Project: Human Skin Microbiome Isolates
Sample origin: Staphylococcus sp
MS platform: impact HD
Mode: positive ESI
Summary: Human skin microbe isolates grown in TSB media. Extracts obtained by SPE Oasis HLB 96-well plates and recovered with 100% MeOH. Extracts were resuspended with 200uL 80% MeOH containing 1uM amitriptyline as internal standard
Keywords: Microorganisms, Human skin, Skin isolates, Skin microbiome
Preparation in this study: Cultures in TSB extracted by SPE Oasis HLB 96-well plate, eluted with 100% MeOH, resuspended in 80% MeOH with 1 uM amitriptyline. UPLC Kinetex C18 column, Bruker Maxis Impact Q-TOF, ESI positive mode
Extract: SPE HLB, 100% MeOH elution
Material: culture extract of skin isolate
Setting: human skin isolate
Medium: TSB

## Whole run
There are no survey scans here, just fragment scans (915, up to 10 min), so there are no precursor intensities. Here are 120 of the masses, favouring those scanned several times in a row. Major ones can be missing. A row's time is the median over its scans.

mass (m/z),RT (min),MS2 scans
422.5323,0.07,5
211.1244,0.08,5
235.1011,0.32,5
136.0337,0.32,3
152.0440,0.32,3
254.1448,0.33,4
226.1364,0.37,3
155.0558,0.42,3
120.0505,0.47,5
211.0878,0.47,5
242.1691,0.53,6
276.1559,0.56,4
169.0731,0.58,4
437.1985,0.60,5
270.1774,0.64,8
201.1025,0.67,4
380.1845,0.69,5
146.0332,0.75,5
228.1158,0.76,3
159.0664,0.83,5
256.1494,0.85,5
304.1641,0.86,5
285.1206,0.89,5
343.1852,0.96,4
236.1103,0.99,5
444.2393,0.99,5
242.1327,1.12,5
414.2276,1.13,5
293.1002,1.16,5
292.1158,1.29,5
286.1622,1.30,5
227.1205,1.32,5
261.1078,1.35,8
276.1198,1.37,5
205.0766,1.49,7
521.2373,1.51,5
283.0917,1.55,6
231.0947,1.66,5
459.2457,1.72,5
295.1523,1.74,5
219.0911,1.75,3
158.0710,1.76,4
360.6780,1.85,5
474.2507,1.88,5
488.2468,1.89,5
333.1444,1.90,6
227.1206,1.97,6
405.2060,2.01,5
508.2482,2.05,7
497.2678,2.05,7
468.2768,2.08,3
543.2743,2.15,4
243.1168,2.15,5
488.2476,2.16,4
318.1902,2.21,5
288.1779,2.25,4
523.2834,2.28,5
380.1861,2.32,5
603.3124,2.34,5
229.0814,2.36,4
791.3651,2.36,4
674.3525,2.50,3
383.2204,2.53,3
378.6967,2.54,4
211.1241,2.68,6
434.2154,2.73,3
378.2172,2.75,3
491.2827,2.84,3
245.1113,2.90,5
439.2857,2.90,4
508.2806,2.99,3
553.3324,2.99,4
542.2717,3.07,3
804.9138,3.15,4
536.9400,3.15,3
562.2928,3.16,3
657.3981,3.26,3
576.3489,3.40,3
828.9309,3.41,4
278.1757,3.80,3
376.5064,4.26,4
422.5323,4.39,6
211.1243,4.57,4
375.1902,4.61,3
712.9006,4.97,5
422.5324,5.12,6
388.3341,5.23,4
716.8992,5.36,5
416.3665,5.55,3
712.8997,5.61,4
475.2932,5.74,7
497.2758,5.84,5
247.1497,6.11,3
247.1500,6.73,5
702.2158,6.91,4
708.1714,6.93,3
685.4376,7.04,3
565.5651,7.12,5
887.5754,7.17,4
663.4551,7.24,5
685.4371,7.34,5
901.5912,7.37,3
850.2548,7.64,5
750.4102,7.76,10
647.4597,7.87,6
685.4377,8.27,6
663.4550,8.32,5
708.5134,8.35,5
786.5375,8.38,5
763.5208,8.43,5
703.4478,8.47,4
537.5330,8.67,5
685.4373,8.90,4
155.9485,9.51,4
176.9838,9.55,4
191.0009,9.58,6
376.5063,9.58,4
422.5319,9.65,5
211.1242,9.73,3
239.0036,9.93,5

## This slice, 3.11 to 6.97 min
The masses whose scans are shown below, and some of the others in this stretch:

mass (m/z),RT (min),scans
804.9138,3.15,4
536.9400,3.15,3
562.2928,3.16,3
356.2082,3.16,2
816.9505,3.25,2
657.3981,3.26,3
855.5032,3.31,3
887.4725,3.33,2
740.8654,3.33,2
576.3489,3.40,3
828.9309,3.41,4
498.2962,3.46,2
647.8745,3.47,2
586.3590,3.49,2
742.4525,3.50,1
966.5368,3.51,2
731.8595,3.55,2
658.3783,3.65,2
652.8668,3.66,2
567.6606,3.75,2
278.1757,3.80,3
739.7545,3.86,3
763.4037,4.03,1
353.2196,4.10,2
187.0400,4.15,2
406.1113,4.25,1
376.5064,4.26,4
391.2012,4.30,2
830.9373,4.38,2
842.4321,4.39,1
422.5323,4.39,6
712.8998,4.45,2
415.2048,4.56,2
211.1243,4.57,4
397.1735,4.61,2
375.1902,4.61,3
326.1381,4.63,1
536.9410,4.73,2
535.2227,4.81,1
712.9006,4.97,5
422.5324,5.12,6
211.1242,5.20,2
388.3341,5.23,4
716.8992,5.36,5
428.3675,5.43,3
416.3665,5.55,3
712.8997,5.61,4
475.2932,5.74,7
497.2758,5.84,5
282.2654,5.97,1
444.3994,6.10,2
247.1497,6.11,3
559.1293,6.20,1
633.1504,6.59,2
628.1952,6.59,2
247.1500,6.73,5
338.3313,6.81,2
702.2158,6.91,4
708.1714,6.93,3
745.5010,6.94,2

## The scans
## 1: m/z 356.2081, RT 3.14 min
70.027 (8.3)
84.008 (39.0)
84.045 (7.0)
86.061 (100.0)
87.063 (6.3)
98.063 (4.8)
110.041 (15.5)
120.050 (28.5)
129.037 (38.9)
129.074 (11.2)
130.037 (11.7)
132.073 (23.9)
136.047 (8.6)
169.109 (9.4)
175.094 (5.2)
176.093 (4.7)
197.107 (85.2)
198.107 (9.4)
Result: Fragments with one fitting formula: 169.109 C7H13N4O+, 84.045 C4H6NO+, 84.008 C3H2NO2+.

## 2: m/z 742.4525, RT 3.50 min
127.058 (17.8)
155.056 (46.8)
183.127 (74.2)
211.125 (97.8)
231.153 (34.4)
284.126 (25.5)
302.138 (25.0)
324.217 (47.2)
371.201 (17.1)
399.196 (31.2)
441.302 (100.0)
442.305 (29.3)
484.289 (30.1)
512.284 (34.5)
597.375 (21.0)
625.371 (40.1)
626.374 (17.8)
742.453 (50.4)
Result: Ion formula probably C38H60N7O8+. The call may need more than this one scan. Confidence 0.57.
Possible structures for C38H59N7O8 [M+H]+ (probability): CCC(C)C(NC(=O)C(NC(=O)C1CCCN1C(=O)C(Cc1ccccc1)NC(=O)C1CCCN1C(=O)CN)C(C)CC)C(=O)NC(C(=O)O)C(C)C (13%) | CCC(C)C(NC(=O)C1CCCN1C(=O)C(Cc1ccccc1)NC(=O)C1CCCN1C(=O)CN)C(=O)NC(CC(C)C)C(=O)NC(C(=O)O)C(C)C (7%) | something else (80%)
Peaks: 742.453 C38H60N7O8+ precursor | 625.371 C33H49N6O6+ | 597.375 C32H49N6O5+ | 484.289 C21H38N7O6+ | 399.196 C27H27O3+ | 371.201 C26H27O2+ | 302.138 C15H18N4O3+• | 284.126 C13H14N7O+ | 155.056 C5H7N4O2+

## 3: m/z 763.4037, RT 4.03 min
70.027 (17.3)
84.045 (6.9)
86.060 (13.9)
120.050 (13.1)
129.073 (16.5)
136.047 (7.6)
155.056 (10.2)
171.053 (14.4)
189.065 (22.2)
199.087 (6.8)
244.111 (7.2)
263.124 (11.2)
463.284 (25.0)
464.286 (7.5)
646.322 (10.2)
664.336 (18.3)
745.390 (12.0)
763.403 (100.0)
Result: Fragments with one fitting formula: 86.060 C4H8NO+.

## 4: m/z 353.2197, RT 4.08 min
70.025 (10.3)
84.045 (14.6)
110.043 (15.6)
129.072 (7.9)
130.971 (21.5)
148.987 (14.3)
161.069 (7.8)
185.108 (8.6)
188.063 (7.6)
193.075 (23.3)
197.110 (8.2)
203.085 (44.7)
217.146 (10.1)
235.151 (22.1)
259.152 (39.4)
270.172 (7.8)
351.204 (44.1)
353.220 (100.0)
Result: Fragments with one fitting formula: 84.045 C4H6NO+.

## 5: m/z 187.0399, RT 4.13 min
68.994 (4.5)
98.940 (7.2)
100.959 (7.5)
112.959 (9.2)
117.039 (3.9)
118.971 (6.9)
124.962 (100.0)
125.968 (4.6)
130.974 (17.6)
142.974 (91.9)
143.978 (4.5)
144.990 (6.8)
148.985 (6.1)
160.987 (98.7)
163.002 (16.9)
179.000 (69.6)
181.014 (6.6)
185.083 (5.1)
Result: Likely inorganic or metal-containing ion. Confidence 0.80.

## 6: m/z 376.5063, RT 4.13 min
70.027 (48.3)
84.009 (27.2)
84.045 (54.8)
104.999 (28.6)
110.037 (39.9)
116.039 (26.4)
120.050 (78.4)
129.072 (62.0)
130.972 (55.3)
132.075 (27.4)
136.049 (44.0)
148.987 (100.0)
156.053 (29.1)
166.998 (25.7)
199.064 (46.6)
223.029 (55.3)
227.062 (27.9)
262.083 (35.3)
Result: Likely inorganic or metal-containing ion. This scan alone may not settle the call. Confidence 0.74.

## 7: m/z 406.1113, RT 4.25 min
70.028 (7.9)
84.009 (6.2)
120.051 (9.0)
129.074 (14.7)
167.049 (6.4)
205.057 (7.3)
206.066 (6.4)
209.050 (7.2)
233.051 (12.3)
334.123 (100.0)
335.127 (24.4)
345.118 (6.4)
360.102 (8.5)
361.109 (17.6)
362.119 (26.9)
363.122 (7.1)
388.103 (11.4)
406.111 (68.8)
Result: Unassigned.

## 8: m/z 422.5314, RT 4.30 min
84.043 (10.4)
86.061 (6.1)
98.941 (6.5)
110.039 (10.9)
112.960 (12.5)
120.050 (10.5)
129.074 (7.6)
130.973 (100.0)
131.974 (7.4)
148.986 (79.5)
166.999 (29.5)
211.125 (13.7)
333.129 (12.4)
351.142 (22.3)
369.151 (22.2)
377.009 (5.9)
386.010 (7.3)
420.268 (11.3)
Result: Likely inorganic or metal-containing ion. Confidence 0.80.

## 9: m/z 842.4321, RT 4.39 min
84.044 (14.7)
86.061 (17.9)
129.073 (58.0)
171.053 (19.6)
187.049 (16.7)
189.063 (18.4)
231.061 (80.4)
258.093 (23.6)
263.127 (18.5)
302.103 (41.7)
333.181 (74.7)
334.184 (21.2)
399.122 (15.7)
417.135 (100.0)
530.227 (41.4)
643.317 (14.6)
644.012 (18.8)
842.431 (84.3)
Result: Fragments with one fitting formula: 86.061 C4H8NO+, 84.044 C4H6NO+.

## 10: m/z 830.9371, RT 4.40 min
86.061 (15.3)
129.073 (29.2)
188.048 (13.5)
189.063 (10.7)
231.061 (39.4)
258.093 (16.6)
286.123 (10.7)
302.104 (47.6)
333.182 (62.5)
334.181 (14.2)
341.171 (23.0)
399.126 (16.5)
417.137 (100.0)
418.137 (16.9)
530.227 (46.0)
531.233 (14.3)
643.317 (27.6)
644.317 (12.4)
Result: No confident match or formula.

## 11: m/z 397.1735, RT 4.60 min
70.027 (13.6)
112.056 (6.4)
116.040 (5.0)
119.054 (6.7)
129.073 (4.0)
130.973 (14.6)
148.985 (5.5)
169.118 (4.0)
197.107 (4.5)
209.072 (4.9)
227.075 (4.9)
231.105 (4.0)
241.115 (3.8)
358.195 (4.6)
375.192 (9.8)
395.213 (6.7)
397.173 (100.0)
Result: Ion formula probably C20H26N2NaO5+. This scan alone may not settle the call.

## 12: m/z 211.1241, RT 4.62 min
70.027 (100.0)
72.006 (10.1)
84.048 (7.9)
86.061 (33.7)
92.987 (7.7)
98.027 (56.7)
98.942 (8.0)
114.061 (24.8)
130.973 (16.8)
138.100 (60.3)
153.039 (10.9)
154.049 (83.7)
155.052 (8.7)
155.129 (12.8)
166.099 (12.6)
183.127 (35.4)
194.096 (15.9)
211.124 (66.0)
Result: Mass differences fit NH3 to 194.096.

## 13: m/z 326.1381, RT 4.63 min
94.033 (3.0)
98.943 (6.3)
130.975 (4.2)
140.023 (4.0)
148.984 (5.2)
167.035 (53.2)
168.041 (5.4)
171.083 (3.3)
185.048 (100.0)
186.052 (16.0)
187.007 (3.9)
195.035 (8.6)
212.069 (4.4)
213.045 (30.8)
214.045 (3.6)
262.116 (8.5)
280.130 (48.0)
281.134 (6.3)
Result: Ion formula probably C19H20NO4+.

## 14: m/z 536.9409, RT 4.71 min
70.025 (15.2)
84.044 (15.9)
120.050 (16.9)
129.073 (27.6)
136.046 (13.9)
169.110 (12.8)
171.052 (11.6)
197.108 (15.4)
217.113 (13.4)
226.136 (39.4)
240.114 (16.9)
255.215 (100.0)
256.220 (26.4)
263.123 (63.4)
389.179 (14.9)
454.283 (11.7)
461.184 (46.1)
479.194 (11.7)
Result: Unknown.

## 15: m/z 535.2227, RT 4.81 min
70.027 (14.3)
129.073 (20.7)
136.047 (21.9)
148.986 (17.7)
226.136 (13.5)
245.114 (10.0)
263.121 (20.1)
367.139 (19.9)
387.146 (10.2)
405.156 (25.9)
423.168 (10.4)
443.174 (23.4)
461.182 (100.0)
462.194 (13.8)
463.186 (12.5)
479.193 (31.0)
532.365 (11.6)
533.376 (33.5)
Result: Not annotated.

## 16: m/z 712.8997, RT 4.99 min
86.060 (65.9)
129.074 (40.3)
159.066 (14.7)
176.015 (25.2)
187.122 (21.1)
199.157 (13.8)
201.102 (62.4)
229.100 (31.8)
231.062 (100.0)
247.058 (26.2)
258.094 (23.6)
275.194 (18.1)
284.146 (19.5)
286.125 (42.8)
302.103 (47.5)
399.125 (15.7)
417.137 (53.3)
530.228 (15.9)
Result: Fragments with one fitting formula: 159.066 C7H11O4+, 86.060 C4H8NO+.

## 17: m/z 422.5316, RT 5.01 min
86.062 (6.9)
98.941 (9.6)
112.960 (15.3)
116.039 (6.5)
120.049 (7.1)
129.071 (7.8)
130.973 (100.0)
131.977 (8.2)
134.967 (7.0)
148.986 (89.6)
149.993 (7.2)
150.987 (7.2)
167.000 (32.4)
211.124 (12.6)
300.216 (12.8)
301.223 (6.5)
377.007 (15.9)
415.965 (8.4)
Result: Likely inorganic or metal-containing ion. Confidence 0.80.

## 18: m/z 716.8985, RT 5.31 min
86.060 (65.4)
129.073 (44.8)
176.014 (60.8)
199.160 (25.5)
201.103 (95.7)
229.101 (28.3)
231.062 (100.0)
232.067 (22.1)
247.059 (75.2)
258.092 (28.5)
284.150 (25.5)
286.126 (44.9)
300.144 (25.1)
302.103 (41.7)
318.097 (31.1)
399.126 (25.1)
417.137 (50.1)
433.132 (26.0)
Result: Fragments with one fitting formula: 86.060 C4H8NO+.

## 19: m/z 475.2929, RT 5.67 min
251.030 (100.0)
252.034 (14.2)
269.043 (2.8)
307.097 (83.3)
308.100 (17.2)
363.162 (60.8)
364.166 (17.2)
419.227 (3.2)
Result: Ion formula probably C26H35N8O+. This ion alone may not settle the call. Much of the strong signal is not assigned to this ion.

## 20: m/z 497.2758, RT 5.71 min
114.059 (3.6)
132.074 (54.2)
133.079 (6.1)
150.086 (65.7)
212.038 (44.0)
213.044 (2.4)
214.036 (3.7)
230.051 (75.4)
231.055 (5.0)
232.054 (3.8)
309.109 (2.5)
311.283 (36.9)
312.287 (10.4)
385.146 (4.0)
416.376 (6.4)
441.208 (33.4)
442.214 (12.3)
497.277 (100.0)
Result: Ion formula probably C26H34N8NaO+. This scan alone may not settle the call.

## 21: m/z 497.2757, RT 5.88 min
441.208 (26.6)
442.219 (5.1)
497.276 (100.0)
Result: Ion formula probably C27H37N4O5+. This scan alone may not settle the call.

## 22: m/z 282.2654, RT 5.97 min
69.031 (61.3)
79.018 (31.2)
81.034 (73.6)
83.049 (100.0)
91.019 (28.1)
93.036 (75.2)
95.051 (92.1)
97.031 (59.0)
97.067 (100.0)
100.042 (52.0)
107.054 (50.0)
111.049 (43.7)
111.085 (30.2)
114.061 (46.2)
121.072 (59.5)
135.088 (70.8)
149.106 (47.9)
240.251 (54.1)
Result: Fragments with one fitting formula: 81.034 C5H5O+, 79.018 C5H3O+.

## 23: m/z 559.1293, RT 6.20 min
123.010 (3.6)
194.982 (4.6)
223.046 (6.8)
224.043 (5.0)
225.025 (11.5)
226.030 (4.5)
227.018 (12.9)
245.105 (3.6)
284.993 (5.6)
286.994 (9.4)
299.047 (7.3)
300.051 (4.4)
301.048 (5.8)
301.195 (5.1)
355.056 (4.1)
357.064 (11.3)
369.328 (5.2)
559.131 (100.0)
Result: Ion formula probably C26H25ClN6NaO3S+. This scan alone may not settle the call. Confidence 0.69.
Possible structures for C26H25ClN6O3S [M+Na]+ (probability): N#CCCN(C1CCCC1)S(=O)(=O)c1ccc(Nc2ncc3c(n2)-c2ccc(Cl)cc2NC(=O)C3)cc1 (8%) | [C-]#[N+]CCN(C1CCCC1)S(=O)(=O)c1ccc(Nc2ncc3c(n2)-c2ccc(Cl)cc2NC(=O)C3)cc1 (3%) | something else (89%)
Peaks: 559.131 C26H25ClN6NaO3S+ precursor | 286.994 C10H5ClN4NaO3+ | 225.025 C10H10ClN2S+ | 224.043 C10H7N3NaO2+

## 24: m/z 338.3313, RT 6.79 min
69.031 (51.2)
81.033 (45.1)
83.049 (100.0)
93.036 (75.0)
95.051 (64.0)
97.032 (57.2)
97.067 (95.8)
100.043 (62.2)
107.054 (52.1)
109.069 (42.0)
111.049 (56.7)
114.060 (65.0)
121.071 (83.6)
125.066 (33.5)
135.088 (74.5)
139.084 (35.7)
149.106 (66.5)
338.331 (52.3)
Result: Fragments with one fitting formula: 83.049 C5H7O+, 81.033 C5H5O+.

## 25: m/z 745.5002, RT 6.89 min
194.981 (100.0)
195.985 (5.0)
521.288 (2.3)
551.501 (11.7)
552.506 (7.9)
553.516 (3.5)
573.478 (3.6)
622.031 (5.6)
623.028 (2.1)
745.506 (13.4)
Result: Ion formula probably C38H75NaO10P+.
Peaks: 745.506 C38H75NaO10P+ precursor | 551.501 C33H68NaO4+

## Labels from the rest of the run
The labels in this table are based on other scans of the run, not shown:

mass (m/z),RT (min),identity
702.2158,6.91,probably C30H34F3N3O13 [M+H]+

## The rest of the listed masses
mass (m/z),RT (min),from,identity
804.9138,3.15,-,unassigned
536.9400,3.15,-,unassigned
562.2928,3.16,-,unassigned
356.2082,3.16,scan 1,unassigned
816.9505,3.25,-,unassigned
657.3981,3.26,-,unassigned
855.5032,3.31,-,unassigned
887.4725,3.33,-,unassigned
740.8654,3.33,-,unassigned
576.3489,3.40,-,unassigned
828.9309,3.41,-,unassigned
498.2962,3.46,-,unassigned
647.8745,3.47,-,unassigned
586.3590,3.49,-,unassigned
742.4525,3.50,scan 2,tentatively C38H60N7O8+
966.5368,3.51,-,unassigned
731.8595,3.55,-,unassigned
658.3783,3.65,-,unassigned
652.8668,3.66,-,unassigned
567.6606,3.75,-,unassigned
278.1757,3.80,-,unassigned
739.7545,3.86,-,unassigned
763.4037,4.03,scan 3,unassigned
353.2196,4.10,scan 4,unassigned
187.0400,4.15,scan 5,probably an inorganic or metal-containing ion
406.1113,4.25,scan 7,unassigned
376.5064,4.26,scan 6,probably an inorganic or metal-containing ion
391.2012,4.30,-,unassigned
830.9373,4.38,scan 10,unassigned
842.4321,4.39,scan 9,unassigned
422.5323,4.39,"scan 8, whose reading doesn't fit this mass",unassigned
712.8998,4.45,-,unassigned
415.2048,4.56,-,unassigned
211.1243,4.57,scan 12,unassigned
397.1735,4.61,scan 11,tentatively C20H26N2NaO5+
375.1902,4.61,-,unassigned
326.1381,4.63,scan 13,tentatively C19H20NO4+
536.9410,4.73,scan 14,unassigned
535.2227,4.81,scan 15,unassigned
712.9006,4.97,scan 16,unassigned
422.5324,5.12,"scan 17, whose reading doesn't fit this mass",unassigned
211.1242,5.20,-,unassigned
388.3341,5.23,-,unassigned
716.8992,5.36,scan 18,unassigned
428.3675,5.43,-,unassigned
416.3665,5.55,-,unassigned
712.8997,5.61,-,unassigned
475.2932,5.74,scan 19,tentatively C26H35N8O+ (the spectrum may be mixed)
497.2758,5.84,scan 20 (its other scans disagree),tentatively C26H34N8NaO+
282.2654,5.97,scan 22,unassigned
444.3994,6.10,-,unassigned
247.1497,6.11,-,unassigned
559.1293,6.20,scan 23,tentatively C26H25ClN6NaO3S+
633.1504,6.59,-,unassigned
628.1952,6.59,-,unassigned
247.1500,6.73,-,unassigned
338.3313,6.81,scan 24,unassigned
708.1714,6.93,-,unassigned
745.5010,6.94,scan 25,tentatively C38H75NaO10P+